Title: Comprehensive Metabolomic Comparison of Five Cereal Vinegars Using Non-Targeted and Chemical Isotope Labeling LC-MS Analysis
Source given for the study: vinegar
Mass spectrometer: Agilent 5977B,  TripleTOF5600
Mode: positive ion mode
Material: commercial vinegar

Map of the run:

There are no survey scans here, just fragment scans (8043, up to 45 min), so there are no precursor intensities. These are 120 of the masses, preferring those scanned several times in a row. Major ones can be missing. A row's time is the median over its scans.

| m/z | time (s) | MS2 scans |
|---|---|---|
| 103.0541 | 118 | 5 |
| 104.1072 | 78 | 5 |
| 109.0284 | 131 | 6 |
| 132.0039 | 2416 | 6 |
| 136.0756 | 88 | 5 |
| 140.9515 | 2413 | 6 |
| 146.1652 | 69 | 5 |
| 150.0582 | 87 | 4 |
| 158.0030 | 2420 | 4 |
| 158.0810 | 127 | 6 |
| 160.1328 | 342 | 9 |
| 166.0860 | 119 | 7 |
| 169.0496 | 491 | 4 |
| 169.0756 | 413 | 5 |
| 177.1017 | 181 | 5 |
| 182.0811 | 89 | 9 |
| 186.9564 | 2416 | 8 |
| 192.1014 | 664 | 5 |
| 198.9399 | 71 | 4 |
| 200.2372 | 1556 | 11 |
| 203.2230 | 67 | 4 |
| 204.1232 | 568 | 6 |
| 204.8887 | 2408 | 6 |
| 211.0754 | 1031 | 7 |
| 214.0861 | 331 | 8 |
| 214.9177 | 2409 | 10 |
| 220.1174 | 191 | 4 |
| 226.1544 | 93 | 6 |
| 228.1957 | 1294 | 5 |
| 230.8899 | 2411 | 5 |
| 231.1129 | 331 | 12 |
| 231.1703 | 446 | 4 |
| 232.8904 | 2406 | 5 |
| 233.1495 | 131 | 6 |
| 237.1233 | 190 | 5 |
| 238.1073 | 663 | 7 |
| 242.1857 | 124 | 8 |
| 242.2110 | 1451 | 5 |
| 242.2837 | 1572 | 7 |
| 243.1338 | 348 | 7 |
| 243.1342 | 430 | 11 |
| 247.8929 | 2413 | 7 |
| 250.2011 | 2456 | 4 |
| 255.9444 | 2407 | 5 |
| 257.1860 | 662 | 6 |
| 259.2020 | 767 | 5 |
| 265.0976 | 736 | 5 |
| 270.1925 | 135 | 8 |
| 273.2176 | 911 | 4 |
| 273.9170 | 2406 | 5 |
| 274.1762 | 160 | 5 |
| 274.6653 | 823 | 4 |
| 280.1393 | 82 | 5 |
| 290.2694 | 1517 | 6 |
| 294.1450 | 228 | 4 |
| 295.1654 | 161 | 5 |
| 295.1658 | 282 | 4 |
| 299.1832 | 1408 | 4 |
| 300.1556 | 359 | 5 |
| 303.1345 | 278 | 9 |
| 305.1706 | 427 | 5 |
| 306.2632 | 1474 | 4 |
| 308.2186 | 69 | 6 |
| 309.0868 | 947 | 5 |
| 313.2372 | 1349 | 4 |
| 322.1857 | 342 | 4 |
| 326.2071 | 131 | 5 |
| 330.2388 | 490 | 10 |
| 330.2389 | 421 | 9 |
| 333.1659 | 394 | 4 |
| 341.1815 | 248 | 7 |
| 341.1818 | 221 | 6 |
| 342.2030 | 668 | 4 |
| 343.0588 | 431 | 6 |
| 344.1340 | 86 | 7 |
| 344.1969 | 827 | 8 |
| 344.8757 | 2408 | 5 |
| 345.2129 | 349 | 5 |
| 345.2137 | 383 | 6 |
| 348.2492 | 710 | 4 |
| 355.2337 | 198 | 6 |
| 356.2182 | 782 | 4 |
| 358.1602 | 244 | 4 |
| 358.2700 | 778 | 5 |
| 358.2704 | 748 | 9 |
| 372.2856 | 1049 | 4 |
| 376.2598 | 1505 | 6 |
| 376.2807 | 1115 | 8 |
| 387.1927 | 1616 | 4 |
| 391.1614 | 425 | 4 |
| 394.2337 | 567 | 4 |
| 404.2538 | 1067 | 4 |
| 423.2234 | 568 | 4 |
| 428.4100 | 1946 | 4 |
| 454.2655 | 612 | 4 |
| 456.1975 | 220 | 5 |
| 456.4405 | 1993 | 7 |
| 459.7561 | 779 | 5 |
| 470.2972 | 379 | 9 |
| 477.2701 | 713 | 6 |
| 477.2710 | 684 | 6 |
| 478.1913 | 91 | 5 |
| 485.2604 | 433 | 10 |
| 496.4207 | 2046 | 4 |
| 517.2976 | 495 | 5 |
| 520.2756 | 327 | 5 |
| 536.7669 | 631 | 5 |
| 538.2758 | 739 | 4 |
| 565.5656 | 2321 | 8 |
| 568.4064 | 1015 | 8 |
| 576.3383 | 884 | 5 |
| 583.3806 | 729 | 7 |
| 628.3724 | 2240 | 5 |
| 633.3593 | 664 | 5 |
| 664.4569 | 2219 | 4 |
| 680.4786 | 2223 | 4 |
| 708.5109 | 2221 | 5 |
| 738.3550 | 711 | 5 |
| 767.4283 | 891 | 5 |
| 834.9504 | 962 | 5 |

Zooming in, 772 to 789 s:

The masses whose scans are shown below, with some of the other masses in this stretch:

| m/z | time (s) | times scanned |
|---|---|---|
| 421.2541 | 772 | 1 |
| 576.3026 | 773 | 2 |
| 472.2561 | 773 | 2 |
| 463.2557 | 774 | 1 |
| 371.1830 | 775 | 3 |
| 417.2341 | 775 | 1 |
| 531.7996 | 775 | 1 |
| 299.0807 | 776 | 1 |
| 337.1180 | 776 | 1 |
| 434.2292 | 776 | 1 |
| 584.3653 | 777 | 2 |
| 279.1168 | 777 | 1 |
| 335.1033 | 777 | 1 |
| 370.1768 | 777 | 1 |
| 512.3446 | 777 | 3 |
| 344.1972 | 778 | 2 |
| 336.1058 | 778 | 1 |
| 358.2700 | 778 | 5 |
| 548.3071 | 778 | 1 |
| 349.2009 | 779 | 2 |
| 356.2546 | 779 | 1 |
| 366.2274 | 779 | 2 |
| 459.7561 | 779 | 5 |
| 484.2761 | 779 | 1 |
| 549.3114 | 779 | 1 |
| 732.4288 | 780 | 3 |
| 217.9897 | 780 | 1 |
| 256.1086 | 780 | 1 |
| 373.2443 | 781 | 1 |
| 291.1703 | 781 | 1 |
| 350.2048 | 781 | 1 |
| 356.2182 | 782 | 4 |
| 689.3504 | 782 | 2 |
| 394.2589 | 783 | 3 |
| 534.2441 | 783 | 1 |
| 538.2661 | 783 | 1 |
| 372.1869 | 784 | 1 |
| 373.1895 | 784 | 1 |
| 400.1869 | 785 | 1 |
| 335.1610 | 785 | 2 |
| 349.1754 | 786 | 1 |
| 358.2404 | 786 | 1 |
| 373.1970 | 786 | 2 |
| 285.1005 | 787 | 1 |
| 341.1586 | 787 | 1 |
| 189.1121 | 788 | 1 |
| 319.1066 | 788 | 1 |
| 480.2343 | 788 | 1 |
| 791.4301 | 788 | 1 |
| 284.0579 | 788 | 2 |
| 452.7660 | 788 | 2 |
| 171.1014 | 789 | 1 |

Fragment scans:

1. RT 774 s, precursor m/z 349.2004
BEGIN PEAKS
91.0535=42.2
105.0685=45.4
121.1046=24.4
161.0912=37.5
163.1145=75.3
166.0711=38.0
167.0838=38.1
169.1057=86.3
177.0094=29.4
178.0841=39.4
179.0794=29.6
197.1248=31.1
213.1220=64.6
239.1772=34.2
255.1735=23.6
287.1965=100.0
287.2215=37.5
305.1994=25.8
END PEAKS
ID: Likely formula C20H28O5 ([M+H]+, ion C20H29O5+). Much of the strong signal is not assigned to this ion.

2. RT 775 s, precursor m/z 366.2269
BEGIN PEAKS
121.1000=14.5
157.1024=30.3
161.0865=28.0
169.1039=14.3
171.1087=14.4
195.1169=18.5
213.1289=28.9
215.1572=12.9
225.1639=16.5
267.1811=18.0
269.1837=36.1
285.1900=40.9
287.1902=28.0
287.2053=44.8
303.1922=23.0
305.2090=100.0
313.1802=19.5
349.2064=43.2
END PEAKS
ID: Appears at about the same time as scan 1, and the two masses fit one molecule, C20H28O5, as [M+H]+ there and [M+NH4]+ here. So this ion is probably C20H32NO5+.

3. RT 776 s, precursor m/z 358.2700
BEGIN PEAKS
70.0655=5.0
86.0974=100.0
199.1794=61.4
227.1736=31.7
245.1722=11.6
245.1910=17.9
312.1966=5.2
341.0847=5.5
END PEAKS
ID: Likely formula C18H35N3O4 ([M+H]+, ion C18H36N3O4+). A better scan would help confirm this. Estimated probability 0.92.
Peaks:
70.0655 C4H8N+
86.0974 C5H12N+
245.1910 C17H25O+
Possible structures for C18H35N3O4 [M+H]+ (probability):
Leu-leu-leu, CC(C)CC(N)C(=O)NC(CC(C)C)C(=O)NC(CC(C)C)C(=O)O: 15%
other: 85%

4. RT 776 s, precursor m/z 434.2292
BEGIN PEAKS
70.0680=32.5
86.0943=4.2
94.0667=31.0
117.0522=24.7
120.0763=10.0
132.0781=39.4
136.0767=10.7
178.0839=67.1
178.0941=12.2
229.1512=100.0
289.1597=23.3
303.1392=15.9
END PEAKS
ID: Ion formula probably C22H32N3O6+. A better scan would help confirm this.

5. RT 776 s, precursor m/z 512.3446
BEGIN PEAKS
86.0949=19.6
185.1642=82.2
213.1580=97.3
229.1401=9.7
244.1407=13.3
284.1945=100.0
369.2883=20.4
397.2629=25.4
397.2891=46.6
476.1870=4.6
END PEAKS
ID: Likely formula C25H45N5O6 ([M+H]+, ion C25H46N5O6+). Estimated probability 0.75.
Peaks:
244.1407 C9H18N5O3+
284.1945 C9H26N5O5+

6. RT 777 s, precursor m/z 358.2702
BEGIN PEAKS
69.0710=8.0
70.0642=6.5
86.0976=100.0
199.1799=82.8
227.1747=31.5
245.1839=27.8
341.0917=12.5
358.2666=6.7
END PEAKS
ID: The ion is C18H36N3O4+. A better scan would help confirm this.

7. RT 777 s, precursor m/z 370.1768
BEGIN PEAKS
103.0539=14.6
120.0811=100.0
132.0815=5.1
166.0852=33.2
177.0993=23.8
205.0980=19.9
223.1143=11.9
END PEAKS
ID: [M+H]+ of C20H23N3O4; probably Phe-Gly-Phe, NC(Cc1ccccc1)C(=O)NCC(=O)NC(Cc1ccccc1)C(=O)O or a near isomer. Estimated probability 0.77.
Peaks:
103.0539 C8H7+
120.0811 C8H10N+
132.0815 C9H10N+
205.0980 C11H13N2O2+ (loss of C9H11NO2)

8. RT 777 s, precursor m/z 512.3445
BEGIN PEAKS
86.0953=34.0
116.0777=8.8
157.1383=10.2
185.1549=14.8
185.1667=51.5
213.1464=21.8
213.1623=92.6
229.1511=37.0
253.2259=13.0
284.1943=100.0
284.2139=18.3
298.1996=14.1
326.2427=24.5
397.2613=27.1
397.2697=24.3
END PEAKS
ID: Ion formula probably C25H46N5O6+. Estimated probability 0.53.
Peaks:
185.1549 C11H21O2+
284.1943 C9H26N5O5+
284.2139 C20H28O+•
298.1996 C14H26N4O3+•
326.2427 C17H32N3O3+ (loss of C8H14N2O3)
397.2697 C21H37N2O5+ (loss of C4H9N3O)

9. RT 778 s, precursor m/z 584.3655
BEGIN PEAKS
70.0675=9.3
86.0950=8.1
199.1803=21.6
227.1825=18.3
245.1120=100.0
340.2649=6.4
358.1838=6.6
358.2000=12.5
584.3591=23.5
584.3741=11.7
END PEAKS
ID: Likely formula C28H49N5O8 ([M+H]+, ion C28H50N5O8+). Estimated probability 0.96.
Peaks:
199.1803 C11H23N2O+
245.1120 C8H15N5O4+•
340.2649 C23H34NO+
358.2000 C18H30O7+•

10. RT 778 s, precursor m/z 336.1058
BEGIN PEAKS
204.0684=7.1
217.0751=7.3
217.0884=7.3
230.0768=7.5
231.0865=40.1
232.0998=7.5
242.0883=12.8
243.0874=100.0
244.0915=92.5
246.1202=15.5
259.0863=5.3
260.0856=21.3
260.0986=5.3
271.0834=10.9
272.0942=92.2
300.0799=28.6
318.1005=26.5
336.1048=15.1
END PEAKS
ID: The ion is C19H15N2O4+. The selected precursor is its M+1 isotope peak.

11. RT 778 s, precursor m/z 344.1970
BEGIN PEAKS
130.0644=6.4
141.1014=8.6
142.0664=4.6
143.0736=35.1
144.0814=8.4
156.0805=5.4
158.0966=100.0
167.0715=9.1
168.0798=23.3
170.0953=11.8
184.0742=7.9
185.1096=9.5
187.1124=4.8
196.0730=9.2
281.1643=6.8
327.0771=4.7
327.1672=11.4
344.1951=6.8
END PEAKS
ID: Likely formula C19H25N3O3 ([M+H]+, ion C19H26N3O3+). Estimated probability 0.98.
Peaks:
130.0644 C9H8N+
143.0736 C10H9N+•
144.0814 C10H10N+
156.0805 C11H10N+ (loss of C8H16N2O3)
158.0966 C11H12N+ (loss of C8H14N2O3)
167.0715 C9H11O3+ (loss of C10H15N3)
187.1124 C13H15O+ (loss of C6H11N3O2)
196.0730 C8H10N3O3+ (loss of C11H16)
281.1643 C18H21N2O+ (loss of CH5NO2)
344.1951 C19H26N3O3+ (precursor)
Possible structures for C19H25N3O3 [M+H]+ (probability):
CC(C)CC(NC(=O)C1Cc2c([nH]c3ccccc23)C(C)N1)C(=O)O (in silico): 8%
CCC(C)C(NC(=O)C1Cc2c([nH]c3ccccc23)C(C)N1)C(=O)O (in silico): 5%
other: 87%

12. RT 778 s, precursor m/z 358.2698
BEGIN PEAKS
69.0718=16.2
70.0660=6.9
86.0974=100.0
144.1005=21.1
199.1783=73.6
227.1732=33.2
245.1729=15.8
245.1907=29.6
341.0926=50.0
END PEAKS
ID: The ion is C18H36N3O4+. A better scan would help confirm this.

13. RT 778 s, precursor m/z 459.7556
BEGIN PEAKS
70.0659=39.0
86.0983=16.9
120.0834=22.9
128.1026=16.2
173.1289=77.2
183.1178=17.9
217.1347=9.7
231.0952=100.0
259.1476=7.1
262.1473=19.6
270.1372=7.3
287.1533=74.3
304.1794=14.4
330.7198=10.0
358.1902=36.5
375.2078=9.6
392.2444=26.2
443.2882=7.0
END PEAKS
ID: Fragments with one fitting formula: 173.1289 C8H17N2O2+, 70.0659 C4H8N+. Commonly read as 70.0659 (proline immonium), though other structures fit. No confident formula. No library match.

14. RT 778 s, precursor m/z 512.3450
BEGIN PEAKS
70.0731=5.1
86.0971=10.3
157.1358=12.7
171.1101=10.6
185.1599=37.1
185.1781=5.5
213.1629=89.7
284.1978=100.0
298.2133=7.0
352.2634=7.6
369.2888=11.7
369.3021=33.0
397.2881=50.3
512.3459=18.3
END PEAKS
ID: Likely formula C25H45N5O6 ([M+H]+, ion C25H46N5O6+). Estimated probability 0.90. Class: Polypeptides. A better scan would help confirm this.
Peaks:
86.0971 C5H12N+
284.1978 C14H26N3O3+
298.2133 C15H28N3O3+
512.3459 C25H46N5O6+ (precursor)

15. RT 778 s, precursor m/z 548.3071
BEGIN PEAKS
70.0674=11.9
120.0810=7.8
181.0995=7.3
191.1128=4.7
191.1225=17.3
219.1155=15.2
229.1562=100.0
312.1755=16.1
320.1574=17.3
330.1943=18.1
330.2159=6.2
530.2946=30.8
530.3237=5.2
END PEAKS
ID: Likely formula C27H41N5O7 ([M+H]+, ion C27H42N5O7+). Estimated probability 0.92. Class: Polypeptides. A better scan would help confirm this.
Peaks:
120.0810 C8H10N+
229.1562 C11H21N2O3+
312.1755 C11H26N3O7+
320.1574 C11H22N5O6+

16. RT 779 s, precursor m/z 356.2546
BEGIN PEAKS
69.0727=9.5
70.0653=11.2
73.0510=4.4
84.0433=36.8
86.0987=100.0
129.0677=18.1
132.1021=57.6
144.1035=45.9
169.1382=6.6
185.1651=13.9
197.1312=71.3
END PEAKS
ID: Ion formula probably C18H34N3O4+. A better scan would help confirm this.

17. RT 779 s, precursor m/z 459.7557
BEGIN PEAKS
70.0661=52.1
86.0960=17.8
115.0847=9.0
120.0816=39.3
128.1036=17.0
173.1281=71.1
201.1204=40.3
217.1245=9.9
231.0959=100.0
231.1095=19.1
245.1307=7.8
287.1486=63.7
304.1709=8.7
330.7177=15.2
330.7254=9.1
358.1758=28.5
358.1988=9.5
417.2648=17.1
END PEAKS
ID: Fragments with one fitting formula: 120.0816 C8H10N+, 86.0960 C5H12N+, 70.0661 C4H8N+. Commonly read as 120.0816 (phenylalanine immonium), 86.0960 (leucine or isoleucine immonium), 70.0661 (proline immonium), though other structures fit. No confident formula. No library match.

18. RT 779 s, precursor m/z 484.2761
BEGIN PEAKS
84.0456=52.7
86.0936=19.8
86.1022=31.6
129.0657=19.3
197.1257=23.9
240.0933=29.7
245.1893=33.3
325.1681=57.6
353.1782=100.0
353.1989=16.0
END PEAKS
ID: Ion formula probably C22H38N5O7+.

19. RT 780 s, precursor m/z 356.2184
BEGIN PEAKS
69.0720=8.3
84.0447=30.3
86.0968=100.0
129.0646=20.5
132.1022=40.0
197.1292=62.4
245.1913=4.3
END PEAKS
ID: The ion is C17H30N3O5+. Estimated probability 1.00.
Peaks:
84.0447 C4H6NO+
86.0968 C5H12N+
132.1022 C6H14NO2+
197.1292 C10H17N2O2+ (loss of C7H13NO3)

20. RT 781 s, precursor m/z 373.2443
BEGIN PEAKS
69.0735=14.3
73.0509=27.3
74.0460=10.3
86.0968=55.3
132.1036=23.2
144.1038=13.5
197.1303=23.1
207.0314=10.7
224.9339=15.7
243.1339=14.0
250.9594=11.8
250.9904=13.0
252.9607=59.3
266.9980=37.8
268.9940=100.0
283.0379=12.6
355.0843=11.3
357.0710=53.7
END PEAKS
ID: The ion is C17H33N4O5+. This ion alone may not settle the call. Much of the strong signal is not assigned to this ion.

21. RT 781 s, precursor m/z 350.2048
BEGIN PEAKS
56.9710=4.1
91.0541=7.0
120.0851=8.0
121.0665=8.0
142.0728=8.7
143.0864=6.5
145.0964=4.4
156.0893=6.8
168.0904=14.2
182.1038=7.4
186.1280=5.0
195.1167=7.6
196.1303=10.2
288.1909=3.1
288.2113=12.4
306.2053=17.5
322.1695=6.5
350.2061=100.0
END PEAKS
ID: Fragments with one fitting formula: 143.0864 C11H11+, 91.0541 C7H7+. Commonly read as 91.0541 (benzyl or tropylium), though other structures fit. No confident formula. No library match.

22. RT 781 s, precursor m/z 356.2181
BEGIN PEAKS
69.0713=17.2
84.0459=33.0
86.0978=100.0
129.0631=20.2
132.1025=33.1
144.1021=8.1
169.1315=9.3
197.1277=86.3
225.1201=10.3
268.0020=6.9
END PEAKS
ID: Ion formula probably C17H30N3O5+. This ion alone may not settle the call.

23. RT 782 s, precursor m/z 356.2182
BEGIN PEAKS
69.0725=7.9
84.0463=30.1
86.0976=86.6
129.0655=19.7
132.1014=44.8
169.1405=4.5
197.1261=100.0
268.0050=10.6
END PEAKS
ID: Ion formula probably C17H30N3O5+. This ion alone may not settle the call. Estimated probability 0.60.
Peaks:
86.0976 C5H12N+
129.0655 C5H9N2O2+
132.1014 C6H14NO2+

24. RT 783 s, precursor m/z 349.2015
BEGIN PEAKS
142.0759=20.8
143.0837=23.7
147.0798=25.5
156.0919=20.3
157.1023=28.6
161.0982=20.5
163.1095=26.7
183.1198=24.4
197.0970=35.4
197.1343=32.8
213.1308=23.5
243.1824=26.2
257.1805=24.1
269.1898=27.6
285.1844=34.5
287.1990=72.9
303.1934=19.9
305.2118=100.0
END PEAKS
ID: Ion formula probably C20H29O5+.

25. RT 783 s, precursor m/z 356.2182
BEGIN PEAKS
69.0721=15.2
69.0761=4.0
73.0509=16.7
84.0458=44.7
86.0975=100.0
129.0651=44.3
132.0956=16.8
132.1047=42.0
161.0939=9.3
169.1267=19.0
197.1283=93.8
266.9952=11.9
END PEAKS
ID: Ion formula probably C17H30N3O5+. This ion alone may not settle the call. Estimated probability 0.59.
Peaks:
86.0975 C5H12N+
129.0651 C5H9N2O2+
197.1283 C10H17N2O2+ (loss of C7H13NO3)

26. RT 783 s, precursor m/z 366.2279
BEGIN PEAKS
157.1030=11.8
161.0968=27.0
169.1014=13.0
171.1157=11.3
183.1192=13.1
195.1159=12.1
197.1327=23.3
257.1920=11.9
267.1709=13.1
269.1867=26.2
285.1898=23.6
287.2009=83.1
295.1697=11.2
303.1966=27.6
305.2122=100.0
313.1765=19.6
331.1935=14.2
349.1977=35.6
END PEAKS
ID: Appears at about the same time as scan 1, and the two masses fit one molecule, C20H28O5, as [M+H]+ there and [M+NH4]+ here. The ion is then C20H32NO5+.
Peaks:
161.0968 C11H13O+
169.1014 C13H13+
197.1327 C15H17+
287.2009 C19H27O2+ (loss of CH5NO3)
295.1697 C20H23O2+
303.1966 C19H27O3+ (loss of CH5NO2)
305.2122 C19H29O3+ (loss of CH3NO2)

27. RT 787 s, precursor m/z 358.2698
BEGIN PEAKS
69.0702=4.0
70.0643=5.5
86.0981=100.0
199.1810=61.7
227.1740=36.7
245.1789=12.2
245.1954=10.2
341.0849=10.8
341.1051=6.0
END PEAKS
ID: The ion is C18H36N3O4+. A better scan would help confirm this. Much of the strong signal is not assigned to this ion.

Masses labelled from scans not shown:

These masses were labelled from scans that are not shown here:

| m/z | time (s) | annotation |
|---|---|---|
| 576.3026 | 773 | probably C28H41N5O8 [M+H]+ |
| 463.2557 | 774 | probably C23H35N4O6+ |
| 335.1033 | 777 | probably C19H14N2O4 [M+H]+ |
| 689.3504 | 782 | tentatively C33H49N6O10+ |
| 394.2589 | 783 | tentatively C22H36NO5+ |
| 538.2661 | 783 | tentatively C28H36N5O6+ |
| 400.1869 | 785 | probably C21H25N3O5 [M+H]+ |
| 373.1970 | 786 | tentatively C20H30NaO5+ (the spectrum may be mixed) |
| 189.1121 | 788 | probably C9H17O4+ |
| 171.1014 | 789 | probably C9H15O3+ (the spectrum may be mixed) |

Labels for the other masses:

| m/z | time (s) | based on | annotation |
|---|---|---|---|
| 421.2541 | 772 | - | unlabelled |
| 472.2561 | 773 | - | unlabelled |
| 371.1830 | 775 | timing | probably [M+Na]+ of the molecule that gives 349.2009 (C20H28O5) |
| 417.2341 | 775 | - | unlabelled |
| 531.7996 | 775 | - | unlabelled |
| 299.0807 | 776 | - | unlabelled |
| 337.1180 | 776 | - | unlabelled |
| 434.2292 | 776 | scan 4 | tentatively C22H32N3O6+ |
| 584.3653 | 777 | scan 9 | probably C28H49N5O8 [M+H]+ |
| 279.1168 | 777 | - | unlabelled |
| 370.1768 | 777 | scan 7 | likely Phe-Gly-Phe or an isomer, C20H23N3O4 [M+H]+ |
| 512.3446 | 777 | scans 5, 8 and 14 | probably C25H45N5O6 [M+H]+ |
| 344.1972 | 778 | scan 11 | probably C19H25N3O3 [M+H]+ |
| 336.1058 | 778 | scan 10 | perhaps an isotope peak of C19H15N2O4+ |
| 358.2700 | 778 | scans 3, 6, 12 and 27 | probably C18H35N3O4 [M+H]+ |
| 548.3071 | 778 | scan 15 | probably C27H41N5O7 [M+H]+ |
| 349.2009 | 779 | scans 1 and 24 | probably C20H28O5 [M+H]+ (the spectrum may be mixed) |
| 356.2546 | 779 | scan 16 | tentatively C18H34N3O4+ |
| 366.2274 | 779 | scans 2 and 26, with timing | probably [M+NH4]+ of the molecule that gives 349.2009 (C20H28O5) |
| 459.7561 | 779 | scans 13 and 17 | unlabelled |
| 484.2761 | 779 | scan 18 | tentatively C22H38N5O7+ |
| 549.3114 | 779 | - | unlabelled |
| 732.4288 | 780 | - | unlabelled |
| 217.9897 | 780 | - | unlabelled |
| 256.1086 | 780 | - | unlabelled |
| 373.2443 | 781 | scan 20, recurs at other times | probably C17H33N4O5+ (the spectrum may be mixed) (perhaps background, or a peak's tail) |
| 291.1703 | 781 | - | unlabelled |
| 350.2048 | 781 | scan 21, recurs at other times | unlabelled (perhaps background, or a peak's tail) |
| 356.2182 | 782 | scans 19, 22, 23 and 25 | C17H30N3O5+ |
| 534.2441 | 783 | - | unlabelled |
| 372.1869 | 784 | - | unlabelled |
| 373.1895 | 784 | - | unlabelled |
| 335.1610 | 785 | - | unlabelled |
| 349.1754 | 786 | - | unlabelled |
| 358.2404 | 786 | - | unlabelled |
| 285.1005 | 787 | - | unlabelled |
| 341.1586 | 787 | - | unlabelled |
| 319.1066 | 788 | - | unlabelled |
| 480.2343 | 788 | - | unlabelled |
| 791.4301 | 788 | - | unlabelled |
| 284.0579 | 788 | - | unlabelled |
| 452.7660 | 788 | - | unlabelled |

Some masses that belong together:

- At 779 s, 3 masses probably come from one molecule, C20H28O5: 349.2009 [M+H]+, 371.1830 [M+Na]+ and 366.2274 [M+NH4]+.